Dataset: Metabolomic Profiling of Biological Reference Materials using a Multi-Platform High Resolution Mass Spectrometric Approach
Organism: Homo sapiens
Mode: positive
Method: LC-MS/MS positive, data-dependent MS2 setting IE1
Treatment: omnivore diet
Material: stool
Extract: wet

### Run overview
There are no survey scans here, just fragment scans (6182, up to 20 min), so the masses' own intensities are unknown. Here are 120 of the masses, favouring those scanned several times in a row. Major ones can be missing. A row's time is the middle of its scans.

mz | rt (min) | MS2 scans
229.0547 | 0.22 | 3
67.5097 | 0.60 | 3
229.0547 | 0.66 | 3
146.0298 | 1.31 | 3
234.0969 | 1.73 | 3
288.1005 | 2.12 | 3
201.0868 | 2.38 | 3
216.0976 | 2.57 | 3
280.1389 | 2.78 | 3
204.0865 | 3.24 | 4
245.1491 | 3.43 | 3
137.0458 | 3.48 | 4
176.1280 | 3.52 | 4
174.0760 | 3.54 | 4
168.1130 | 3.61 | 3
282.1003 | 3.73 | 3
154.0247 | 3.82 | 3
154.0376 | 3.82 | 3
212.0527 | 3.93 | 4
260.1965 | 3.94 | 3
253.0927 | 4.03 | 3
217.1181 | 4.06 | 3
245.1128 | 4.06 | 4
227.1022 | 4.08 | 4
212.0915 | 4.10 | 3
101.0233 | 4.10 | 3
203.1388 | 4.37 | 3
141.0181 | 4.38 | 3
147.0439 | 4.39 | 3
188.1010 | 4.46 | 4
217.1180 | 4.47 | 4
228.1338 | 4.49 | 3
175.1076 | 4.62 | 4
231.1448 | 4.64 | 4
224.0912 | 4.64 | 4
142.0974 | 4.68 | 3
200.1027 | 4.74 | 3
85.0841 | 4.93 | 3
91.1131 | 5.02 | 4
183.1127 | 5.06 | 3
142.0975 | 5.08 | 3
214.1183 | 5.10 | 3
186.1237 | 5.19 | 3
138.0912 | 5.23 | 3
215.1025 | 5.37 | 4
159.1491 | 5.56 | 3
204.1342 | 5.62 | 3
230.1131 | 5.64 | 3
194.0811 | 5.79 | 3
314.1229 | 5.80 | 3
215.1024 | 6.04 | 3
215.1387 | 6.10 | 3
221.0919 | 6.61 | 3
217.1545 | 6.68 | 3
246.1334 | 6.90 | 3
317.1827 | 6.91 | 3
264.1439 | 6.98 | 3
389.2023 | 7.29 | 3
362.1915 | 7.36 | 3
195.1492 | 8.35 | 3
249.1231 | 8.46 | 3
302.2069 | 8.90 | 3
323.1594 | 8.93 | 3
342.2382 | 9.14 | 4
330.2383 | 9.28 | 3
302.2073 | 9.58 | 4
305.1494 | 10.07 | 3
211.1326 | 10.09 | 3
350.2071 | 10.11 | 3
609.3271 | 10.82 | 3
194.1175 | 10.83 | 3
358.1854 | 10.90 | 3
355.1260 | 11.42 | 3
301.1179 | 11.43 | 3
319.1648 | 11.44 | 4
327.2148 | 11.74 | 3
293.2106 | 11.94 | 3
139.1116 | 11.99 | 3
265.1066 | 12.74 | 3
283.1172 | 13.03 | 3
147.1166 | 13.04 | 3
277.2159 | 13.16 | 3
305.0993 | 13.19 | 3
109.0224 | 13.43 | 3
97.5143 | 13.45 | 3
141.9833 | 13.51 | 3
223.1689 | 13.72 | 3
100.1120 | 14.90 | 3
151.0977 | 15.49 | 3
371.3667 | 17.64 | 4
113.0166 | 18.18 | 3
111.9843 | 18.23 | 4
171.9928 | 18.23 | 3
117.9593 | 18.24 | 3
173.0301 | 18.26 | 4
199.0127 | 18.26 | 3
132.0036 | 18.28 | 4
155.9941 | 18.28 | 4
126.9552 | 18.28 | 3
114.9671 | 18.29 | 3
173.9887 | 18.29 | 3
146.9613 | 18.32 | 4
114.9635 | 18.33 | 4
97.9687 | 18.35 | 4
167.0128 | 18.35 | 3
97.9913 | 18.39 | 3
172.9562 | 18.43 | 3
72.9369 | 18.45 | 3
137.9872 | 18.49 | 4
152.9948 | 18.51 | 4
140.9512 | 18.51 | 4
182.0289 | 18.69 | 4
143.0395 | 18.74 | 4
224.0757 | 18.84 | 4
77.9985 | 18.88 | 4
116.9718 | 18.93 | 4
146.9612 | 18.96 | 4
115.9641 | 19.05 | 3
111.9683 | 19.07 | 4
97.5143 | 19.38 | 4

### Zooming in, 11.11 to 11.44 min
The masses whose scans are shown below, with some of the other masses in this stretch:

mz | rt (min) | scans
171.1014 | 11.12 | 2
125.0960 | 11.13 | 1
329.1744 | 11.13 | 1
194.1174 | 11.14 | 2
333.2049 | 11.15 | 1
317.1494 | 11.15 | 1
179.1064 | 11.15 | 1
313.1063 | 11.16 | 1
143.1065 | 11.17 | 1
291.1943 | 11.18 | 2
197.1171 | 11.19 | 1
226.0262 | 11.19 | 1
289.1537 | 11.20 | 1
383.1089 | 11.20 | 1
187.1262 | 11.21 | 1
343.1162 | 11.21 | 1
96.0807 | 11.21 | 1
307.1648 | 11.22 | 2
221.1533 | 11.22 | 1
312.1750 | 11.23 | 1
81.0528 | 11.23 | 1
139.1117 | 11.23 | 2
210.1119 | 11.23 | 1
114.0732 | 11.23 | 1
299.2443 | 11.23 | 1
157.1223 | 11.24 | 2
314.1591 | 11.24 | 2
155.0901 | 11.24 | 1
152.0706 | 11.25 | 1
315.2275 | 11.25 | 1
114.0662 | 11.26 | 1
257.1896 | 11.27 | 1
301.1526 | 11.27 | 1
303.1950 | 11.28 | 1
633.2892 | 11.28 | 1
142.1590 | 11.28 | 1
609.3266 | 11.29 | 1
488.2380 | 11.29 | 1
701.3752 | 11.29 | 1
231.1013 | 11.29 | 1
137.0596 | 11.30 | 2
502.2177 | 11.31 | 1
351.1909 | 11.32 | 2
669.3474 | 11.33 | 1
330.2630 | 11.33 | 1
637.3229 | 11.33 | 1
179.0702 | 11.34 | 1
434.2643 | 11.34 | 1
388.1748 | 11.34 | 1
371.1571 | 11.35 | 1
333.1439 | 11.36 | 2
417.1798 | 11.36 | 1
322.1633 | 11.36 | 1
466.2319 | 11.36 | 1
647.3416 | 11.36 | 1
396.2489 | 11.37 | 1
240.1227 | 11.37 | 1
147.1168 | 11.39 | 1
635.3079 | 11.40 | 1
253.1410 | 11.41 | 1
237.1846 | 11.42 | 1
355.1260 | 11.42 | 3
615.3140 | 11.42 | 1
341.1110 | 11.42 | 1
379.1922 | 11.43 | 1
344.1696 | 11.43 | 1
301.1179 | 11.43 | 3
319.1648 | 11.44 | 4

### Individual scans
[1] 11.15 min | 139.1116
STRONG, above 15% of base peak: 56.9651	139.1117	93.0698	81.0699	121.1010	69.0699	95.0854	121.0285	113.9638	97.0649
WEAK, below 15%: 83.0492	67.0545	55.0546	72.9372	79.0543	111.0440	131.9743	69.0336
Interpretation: Composition C9H15O+; not identified further.
Ranked candidates:
  Trans,cis-2,6-Nonadienal, CCC=CCCC=CC=O as [M+H]+ 10%
  4-Hydroxynonenal, CCCCCC(O)C=CC=O as [M+H-H2O]+ 5%
  2-prop-2-enylcyclohexan-1-one, C=CCC1CCCCC1=O as [M+H]+ 3%
  not listed 82%
Annotated peaks:
  139.1117 C9H15O+ (precursor)
  121.1010 C9H13+ (H2O lost)
  97.0649 C6H9O+ (C3H6 lost)
  95.0854 C7H11+ (C2H4O lost)
  93.0698 C7H9+ (C2H6O lost)
  83.0492 C5H7O+ (C4H8 lost)
  81.0699 C6H9+ (C3H6O lost)
  79.0543 C6H7+ (C3H8O lost)
  69.0699 C5H9+ (C4H6O lost)
  69.0336 C4H5O+ (C5H10 lost)
  67.0545 C5H7+ (C4H8O lost)
  55.0546 C4H7+ (C5H8O lost)

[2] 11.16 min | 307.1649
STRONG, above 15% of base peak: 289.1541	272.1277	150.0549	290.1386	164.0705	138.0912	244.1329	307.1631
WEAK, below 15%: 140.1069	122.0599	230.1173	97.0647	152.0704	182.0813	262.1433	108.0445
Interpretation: Composition C16H23N2O4+; not identified further.
Annotated peaks:
  307.1631 C16H23N2O4+ (precursor)
  290.1386 C16H20NO4+ (NH3 lost)
  289.1541 C16H21N2O3+ (H2O lost)
  272.1277 C16H18NO3+ (H2O + NH3 lost)
  262.1433 C15H20NO3+ (CH3NO lost)
  244.1329 C15H18NO2+ (CH5NO2 lost)
  230.1173 C14H16NO2+ (C2H7NO2 lost)
  182.0813 C9H12NO3+
  164.0705 C9H10NO2+
  152.0704 C8H10NO2+
  150.0549 C8H8NO2+
  140.1069 C8H14NO+
  138.0912 C8H12NO+
  122.0599 C7H8NO+
  108.0445 C6H6NO+
  97.0647 C6H9O+

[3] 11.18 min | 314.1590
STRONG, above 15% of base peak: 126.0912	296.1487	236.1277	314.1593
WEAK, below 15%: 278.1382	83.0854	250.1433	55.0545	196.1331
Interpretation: Composition C15H24NO6+; not identified further. Likely class: Carboxylic acids and derivatives.
Annotated peaks:
  314.1593 C15H24NO6+ (precursor)
  296.1487 C15H22NO5+ (H2O lost)
  278.1382 C15H20NO4+ (2 H2O lost)
  250.1433 C14H20NO3+ (CH2O2 + H2O lost)
  236.1277 C13H18NO3+ (C2H6O3 lost)
  196.1331 C11H18NO2+
  126.0912 C7H12NO+
  83.0854 C6H11+
  55.0545 C4H7+

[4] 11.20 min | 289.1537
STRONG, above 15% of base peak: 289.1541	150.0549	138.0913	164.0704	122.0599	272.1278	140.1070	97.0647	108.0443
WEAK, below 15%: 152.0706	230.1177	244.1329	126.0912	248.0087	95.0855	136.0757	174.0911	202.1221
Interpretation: Composition C16H21N2O3+; not identified further.
Annotated peaks:
  289.1541 C16H21N2O3+ (precursor)
  272.1278 C16H18NO3+ (NH3 lost)
  244.1329 C15H18NO2+ (CH3NO lost)
  230.1177 C14H16NO2+ (C2H5NO lost)
  202.1221 C13H16NO+ (C3H5NO2 lost)
  174.0911 C11H12NO+
  164.0704 C9H10NO2+
  152.0706 C8H10NO2+
  150.0549 C8H8NO2+
  140.1070 C8H14NO+
  138.0913 C8H12NO+
  136.0757 C8H10NO+
  126.0912 C7H12NO+
  122.0599 C7H8NO+
  108.0443 C6H6NO+
  97.0647 C6H9O+
  95.0855 C7H11+

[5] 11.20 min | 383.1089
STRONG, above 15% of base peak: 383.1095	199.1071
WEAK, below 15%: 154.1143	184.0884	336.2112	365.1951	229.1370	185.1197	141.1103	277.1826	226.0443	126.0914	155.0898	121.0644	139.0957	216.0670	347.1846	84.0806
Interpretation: Low-mass fragments fit 126.0914 C7H12NO+, 121.0644 C8H9O+, 84.0806 C5H10N+. No confident formula. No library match.

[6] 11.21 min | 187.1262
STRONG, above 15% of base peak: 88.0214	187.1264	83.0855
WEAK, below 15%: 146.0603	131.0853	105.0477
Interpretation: Likely formula C9H18N2S ([M+H]+, ion C9H19N2S+).
Ranked candidates for C9H18N2S [M+H]+:
  3-cyclohexyl-1,1-dimethylthiourea, CN(C)C(=S)NC1CCCCC1 12%
  CSCC(N)=NC1CCCCC1 (in silico) 10%
  3-butyl-2,3,6,7-tetrahydro-1,4-thiazepin-5-amine, CCCCC1CSCCC(N)=N1 3%
  not listed 75%
Annotated peaks:
  187.1264 C9H19N2S+ (precursor)
  105.0477 C3H9N2S+ (C6H10 lost)
  88.0214 C3H6NS+ (C6H13N lost)
  83.0855 C6H11+

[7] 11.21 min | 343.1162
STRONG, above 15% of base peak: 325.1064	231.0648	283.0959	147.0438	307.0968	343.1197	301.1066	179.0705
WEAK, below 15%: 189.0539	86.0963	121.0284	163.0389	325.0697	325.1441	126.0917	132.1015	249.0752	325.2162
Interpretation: Mass differences fit H2O to 325.1064, C2H2O to 301.1066, C2H4O2 to 283.0959. Low-mass fragments fit 132.1015 C6H14NO2+, 126.0917 C7H12NO+, 86.0963 C5H12N+. No confident formula. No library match.

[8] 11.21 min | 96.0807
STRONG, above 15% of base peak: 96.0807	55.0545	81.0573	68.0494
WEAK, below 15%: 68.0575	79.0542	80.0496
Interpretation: Composition C6H10N+; not identified further.
Annotated peaks:
  96.0807 C6H10N+ (precursor)
  80.0496 C5H6N+ (CH4 lost)
  79.0542 C6H7+ (NH3 lost)
  68.0494 C4H6N+ (C2H4 lost)
  55.0545 C4H7+ (C2H3N lost)

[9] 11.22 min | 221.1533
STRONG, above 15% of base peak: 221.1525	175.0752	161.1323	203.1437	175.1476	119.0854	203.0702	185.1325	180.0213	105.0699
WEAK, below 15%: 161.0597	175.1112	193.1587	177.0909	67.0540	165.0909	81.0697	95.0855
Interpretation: Composition C14H21O2+; not identified further.
Annotated peaks:
  221.1525 C14H21O2+ (precursor)
  203.1437 C14H19O+ (H2O lost)
  193.1587 C13H21O+ (CO lost)
  185.1325 C14H17+ (2 H2O lost)
  177.0909 C11H13O2+ (C3H8 lost)
  175.1476 C13H19+ (CH2O2 lost)
  175.1112 C12H15O+ (C2H6O lost)
  165.0909 C10H13O2+ (C4H8 lost)
  161.1323 C12H17+ (C2H4O2 lost)
  119.0854 C9H11+
  105.0699 C8H9+
  95.0855 C7H11+
  81.0697 C6H9+
  67.0540 C5H7+

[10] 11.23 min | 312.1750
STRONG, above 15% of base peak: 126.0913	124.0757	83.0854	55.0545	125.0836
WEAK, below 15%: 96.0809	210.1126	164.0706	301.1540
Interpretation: Low-mass fragments fit 126.0913 C7H12NO+, 124.0757 C7H10NO+, 96.0809 C6H10N+, 83.0854 C6H11+, 55.0545 C4H7+. No confident formula. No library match.

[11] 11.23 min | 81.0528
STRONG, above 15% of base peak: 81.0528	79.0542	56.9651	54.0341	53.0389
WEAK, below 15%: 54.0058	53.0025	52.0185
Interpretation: No confident formula. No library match.

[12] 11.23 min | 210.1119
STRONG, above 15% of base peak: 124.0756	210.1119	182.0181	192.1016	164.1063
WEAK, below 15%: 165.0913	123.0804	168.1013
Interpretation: Likely formula C11H15NO3 ([M+H]+, ion C11H16NO3+).
Annotated peaks:
  210.1119 C11H16NO3+ (precursor)
  192.1016 C11H14NO2+ (H2O lost)
  168.1013 C9H14NO2+ (C2H2O lost)
  165.0913 C10H13O2+ (CH3NO lost)
  164.1063 C10H14NO+ (CH2O2 lost)
  124.0756 C7H10NO+ (C4H6O2 lost)
  123.0804 C8H11O+ (C3H5NO2 lost)

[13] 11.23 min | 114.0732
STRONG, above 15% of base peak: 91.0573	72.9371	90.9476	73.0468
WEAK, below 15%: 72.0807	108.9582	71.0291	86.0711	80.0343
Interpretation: No confident formula. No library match.

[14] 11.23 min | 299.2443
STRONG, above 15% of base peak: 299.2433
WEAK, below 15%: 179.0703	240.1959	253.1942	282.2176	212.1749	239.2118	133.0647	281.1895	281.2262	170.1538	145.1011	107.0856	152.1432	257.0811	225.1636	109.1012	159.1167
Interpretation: Mass differences fit NH3 to 282.2176. Low-mass fragments fit 170.1538 C10H20NO+, 152.1432 C10H18N+, 109.1012 C8H13+, 107.0856 C8H11+. No confident formula. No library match.

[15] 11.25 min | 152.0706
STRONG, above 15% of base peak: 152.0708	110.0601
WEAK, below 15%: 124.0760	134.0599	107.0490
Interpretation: Composition C8H10NO2+; not identified further.
Annotated peaks:
  152.0708 C8H10NO2+ (precursor)
  134.0599 C8H8NO+ (H2O lost)
  124.0760 C7H10NO+ (CO lost)
  110.0601 C6H8NO+ (C2H2O lost)
  107.0490 C7H7O+ (CH3NO lost)

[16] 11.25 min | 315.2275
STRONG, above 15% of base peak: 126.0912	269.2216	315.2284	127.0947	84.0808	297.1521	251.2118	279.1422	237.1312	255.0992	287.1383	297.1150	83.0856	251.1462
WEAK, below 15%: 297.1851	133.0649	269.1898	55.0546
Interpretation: Best ion formula, uncertain: C16H31N2O4+.
Annotated peaks:
  315.2284 C16H31N2O4+ (precursor)
  269.2216 C15H29N2O2+ (CH2O2 lost)
  251.2118 C15H27N2O+ (CH2O2 + H2O lost)
  133.0649 C9H9O+
  126.0912 C7H12NO+
  84.0808 C5H10N+
  83.0856 C6H11+
  55.0546 C4H7+

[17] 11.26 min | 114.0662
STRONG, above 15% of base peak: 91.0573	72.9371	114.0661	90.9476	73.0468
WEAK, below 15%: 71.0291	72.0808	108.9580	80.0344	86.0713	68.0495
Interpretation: Best ion formula, uncertain: C4H8N3O+. The call may need more than this one scan. Some main peaks are unassigned, so the spectrum may be mixed.

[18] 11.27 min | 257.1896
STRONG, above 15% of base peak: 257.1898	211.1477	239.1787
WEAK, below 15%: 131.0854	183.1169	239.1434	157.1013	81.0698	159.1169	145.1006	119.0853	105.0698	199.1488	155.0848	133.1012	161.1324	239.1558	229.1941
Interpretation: Composition C18H25O+; not identified further.
Annotated peaks:
  257.1898 C18H25O+ (precursor)
  239.1787 C18H23+ (H2O lost)
  229.1941 C17H25+ (CO lost)
  211.1477 C16H19+ (C2H6O lost)
  199.1488 C15H19+ (C3H6O lost)
  183.1169 C14H15+ (C4H10O lost)
  161.1324 C12H17+ (C6H8O lost)
  159.1169 C12H15+ (C6H10O lost)
  157.1013 C12H13+
  155.0848 C12H11+
  145.1006 C11H13+
  133.1012 C10H13+
  131.0854 C10H11+
  119.0853 C9H11+
  105.0698 C8H9+
  81.0698 C6H9+

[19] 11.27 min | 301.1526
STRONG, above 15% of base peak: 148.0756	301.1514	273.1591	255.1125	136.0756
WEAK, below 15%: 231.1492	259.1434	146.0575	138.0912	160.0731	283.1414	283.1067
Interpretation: Low-mass fragments fit 138.0912 C8H12NO+, 136.0756 C8H10NO+. Commonly read as 136.0756 (tyrosine immonium), though other structures fit. No confident formula. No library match.

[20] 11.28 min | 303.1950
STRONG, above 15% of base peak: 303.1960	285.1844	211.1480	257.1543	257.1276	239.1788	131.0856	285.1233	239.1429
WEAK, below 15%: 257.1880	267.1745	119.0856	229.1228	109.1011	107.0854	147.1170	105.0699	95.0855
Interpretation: Composition C19H27O3+; not identified further.
Annotated peaks:
  303.1960 C19H27O3+ (precursor)
  285.1844 C19H25O2+ (H2O lost)
  267.1745 C19H23O+ (2 H2O lost)
  257.1543 C17H21O2+ (C2H6O lost)
  239.1788 C18H23+ (CH2O2 + H2O lost)
  239.1429 C17H19O+
  229.1228 C15H17O2+ (C4H10O lost)
  211.1480 C16H19+ (C3H8O3 lost)
  147.1170 C11H15+
  131.0856 C10H11+
  119.0856 C9H11+
  109.1011 C8H13+
  107.0854 C8H11+
  105.0699 C8H9+
  95.0855 C7H11+

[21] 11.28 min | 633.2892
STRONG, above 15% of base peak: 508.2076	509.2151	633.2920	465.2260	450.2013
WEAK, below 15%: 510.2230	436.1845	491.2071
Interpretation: Best ion formula, uncertain: C34H41N4O8+.
Annotated peaks:
  633.2920 C34H41N4O8+ (precursor)
  510.2230 C27H32N3O7+
  508.2076 C27H30N3O7+
  491.2071 C29H31O7+
  465.2260 C28H33O6+
  450.2013 C25H28N3O5+

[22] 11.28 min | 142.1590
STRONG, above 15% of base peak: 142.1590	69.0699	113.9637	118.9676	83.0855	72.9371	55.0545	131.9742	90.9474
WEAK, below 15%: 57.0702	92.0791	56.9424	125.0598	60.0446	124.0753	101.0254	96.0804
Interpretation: Best ion formula, uncertain: C9H20N+. The call may need more than this one scan.

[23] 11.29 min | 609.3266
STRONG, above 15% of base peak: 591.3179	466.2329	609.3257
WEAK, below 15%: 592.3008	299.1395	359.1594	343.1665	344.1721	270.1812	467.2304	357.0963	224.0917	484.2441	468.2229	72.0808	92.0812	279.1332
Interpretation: Mass differences fit NH3 to 592.3008, H2O to 591.3179. Low-mass fragments fit 72.0808 C4H10N+. No confident formula. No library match.

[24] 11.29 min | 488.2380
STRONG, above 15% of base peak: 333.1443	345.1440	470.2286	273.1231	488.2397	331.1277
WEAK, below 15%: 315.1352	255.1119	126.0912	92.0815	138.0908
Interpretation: Mass differences fit H2O to 470.2286. Low-mass fragments fit 126.0912 C7H12NO+. Ranked ion formulas (unconfirmed): C25H34N3O7+ 0.39. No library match.

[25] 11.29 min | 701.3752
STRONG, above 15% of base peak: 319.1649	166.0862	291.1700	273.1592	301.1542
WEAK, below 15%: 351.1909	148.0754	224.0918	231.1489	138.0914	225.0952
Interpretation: Ranked ion formulas (unconfirmed): C36H53N4O10+ 0.13. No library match.

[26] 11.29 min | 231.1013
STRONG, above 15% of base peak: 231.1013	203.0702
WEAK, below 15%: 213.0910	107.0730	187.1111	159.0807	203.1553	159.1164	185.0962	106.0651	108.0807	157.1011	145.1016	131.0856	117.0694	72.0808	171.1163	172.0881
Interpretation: Composition C14H15O3+; not identified further.
Annotated peaks:
  231.1013 C14H15O3+ (precursor)
  213.0910 C14H13O2+ (H2O lost)
  203.0702 C12H11O3+ (C2H4 lost)
  187.1111 C13H15O+ (CO2 lost)
  185.0962 C13H13O+ (CH2O2 lost)
  159.1164 C12H15+ (C2O3 lost)
  159.0807 C11H11O+ (C3H4O2 lost)
  157.1011 C12H13+ (C2H2O3 lost)
  145.1016 C11H13+ (C3H2O3 lost)
  131.0856 C10H11+
  117.0694 C9H9+

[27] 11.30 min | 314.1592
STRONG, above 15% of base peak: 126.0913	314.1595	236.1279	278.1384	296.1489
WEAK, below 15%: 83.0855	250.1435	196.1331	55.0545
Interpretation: Composition C15H24NO6+; not identified further. Likely class: Carboxylic acids and derivatives.
Annotated peaks:
  314.1595 C15H24NO6+ (precursor)
  296.1489 C15H22NO5+ (H2O lost)
  278.1384 C15H20NO4+ (2 H2O lost)
  250.1435 C14H20NO3+ (CH2O2 + H2O lost)
  236.1279 C13H18NO3+ (C2H6O3 lost)
  196.1331 C11H18NO2+
  126.0913 C7H12NO+
  83.0855 C6H11+
  55.0545 C4H7+

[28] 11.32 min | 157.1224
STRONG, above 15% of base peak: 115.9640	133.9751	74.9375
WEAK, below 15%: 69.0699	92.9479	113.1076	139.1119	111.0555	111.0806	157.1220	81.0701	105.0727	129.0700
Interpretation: Best ion formula, uncertain: C9H17O2+. This ion alone may not settle the call. Some main peaks are unassigned, so the spectrum may be mixed.

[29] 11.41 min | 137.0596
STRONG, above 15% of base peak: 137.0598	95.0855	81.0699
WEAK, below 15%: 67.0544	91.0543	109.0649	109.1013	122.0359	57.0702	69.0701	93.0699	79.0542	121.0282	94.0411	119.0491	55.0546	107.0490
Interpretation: Composition C8H9O2+; not identified further.
Annotated peaks:
  137.0598 C8H9O2+ (precursor)
  122.0359 C7H6O2+•
  121.0282 C7H5O2+ (CH4 lost)
  119.0491 C8H7O+ (H2O lost)
  109.0649 C7H9O+ (CO lost)
  107.0490 C7H7O+ (CH2O lost)
  93.0699 C7H9+ (CO2 lost)
  91.0543 C7H7+ (CH2O2 lost)
  81.0699 C6H9+ (C2O2 lost)
  79.0542 C6H7+ (C2H2O2 lost)
  67.0544 C5H7+ (C3H2O2 lost)
  55.0546 C4H7+ (C4H2O2 lost)

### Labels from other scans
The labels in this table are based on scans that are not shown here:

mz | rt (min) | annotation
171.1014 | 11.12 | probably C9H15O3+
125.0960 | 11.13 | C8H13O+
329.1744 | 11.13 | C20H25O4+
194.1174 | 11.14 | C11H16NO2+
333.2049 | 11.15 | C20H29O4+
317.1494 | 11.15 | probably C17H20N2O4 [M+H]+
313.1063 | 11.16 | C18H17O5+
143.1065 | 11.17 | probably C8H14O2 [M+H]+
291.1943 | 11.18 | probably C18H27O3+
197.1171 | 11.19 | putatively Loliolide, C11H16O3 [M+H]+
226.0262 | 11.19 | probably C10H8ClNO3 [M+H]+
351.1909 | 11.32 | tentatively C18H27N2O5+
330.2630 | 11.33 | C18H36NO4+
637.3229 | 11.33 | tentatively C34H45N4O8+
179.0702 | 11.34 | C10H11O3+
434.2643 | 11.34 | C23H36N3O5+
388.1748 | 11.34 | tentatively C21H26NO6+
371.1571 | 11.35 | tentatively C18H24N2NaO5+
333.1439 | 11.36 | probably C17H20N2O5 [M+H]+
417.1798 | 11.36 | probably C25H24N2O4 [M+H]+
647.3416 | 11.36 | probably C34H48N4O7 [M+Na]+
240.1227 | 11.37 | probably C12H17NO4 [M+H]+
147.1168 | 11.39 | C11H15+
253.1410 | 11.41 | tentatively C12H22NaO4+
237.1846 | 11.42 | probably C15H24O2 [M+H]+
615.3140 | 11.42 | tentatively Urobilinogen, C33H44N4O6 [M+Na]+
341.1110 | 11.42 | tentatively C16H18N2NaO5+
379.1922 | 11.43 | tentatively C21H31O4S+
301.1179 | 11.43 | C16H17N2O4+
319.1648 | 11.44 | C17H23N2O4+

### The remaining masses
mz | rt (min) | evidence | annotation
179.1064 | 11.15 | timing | probably [M+H-H2O]+ of the molecule that gives 197.1171 (putatively Loliolide)
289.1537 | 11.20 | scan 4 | C16H21N2O3+
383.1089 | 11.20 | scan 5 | unknown
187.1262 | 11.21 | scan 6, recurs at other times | probably C9H18N2S [M+H]+ (perhaps background, or a peak's tail)
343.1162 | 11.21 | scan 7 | unknown
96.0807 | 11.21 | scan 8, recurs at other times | C6H10N+ (perhaps background, or a peak's tail)
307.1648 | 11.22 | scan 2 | C16H23N2O4+
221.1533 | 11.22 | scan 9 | C14H21O2+
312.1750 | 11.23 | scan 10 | unknown
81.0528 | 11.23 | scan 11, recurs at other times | unknown (perhaps background, or a peak's tail)
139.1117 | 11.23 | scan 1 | C9H15O+
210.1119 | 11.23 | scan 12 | probably C11H15NO3 [M+H]+
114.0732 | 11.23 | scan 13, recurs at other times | unknown (perhaps background, or a peak's tail)
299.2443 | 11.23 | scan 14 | unknown
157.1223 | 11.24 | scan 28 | tentatively C9H17O2+ (the spectrum may be mixed)
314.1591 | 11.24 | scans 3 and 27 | C15H24NO6+
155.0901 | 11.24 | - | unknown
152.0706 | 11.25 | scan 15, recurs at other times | C8H10NO2+ (perhaps background, or a peak's tail)
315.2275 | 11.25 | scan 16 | tentatively C16H31N2O4+
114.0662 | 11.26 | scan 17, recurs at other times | tentatively C4H8N3O+ (the spectrum may be mixed) (perhaps background, or a peak's tail)
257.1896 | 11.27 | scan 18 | C18H25O+
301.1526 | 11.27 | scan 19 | unknown
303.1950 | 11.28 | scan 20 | C19H27O3+
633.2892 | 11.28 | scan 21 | tentatively C34H41N4O8+
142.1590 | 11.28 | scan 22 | tentatively C9H20N+
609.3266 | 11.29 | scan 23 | unknown
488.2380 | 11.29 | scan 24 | unknown
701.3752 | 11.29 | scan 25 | unknown
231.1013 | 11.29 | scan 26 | C14H15O3+
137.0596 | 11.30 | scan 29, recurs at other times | C8H9O2+ (perhaps background, or a peak's tail)
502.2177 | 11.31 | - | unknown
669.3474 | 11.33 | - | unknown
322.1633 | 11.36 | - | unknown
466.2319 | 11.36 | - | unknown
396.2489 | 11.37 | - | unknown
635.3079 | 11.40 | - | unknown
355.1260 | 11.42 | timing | probably [M+Na]+ of the molecule that gives 333.1439 (C17H20N2O5)
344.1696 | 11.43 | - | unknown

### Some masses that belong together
- At 11.19 min, 2 masses probably come from one molecule, putatively Loliolide (C11H16O3): 197.1171 [M+H]+ and 179.1064 [M+H-H2O]+.
- At 11.36 min, 2 masses probably come from one molecule, C17H20N2O5: 333.1439 [M+H]+ and 355.1260 [M+Na]+.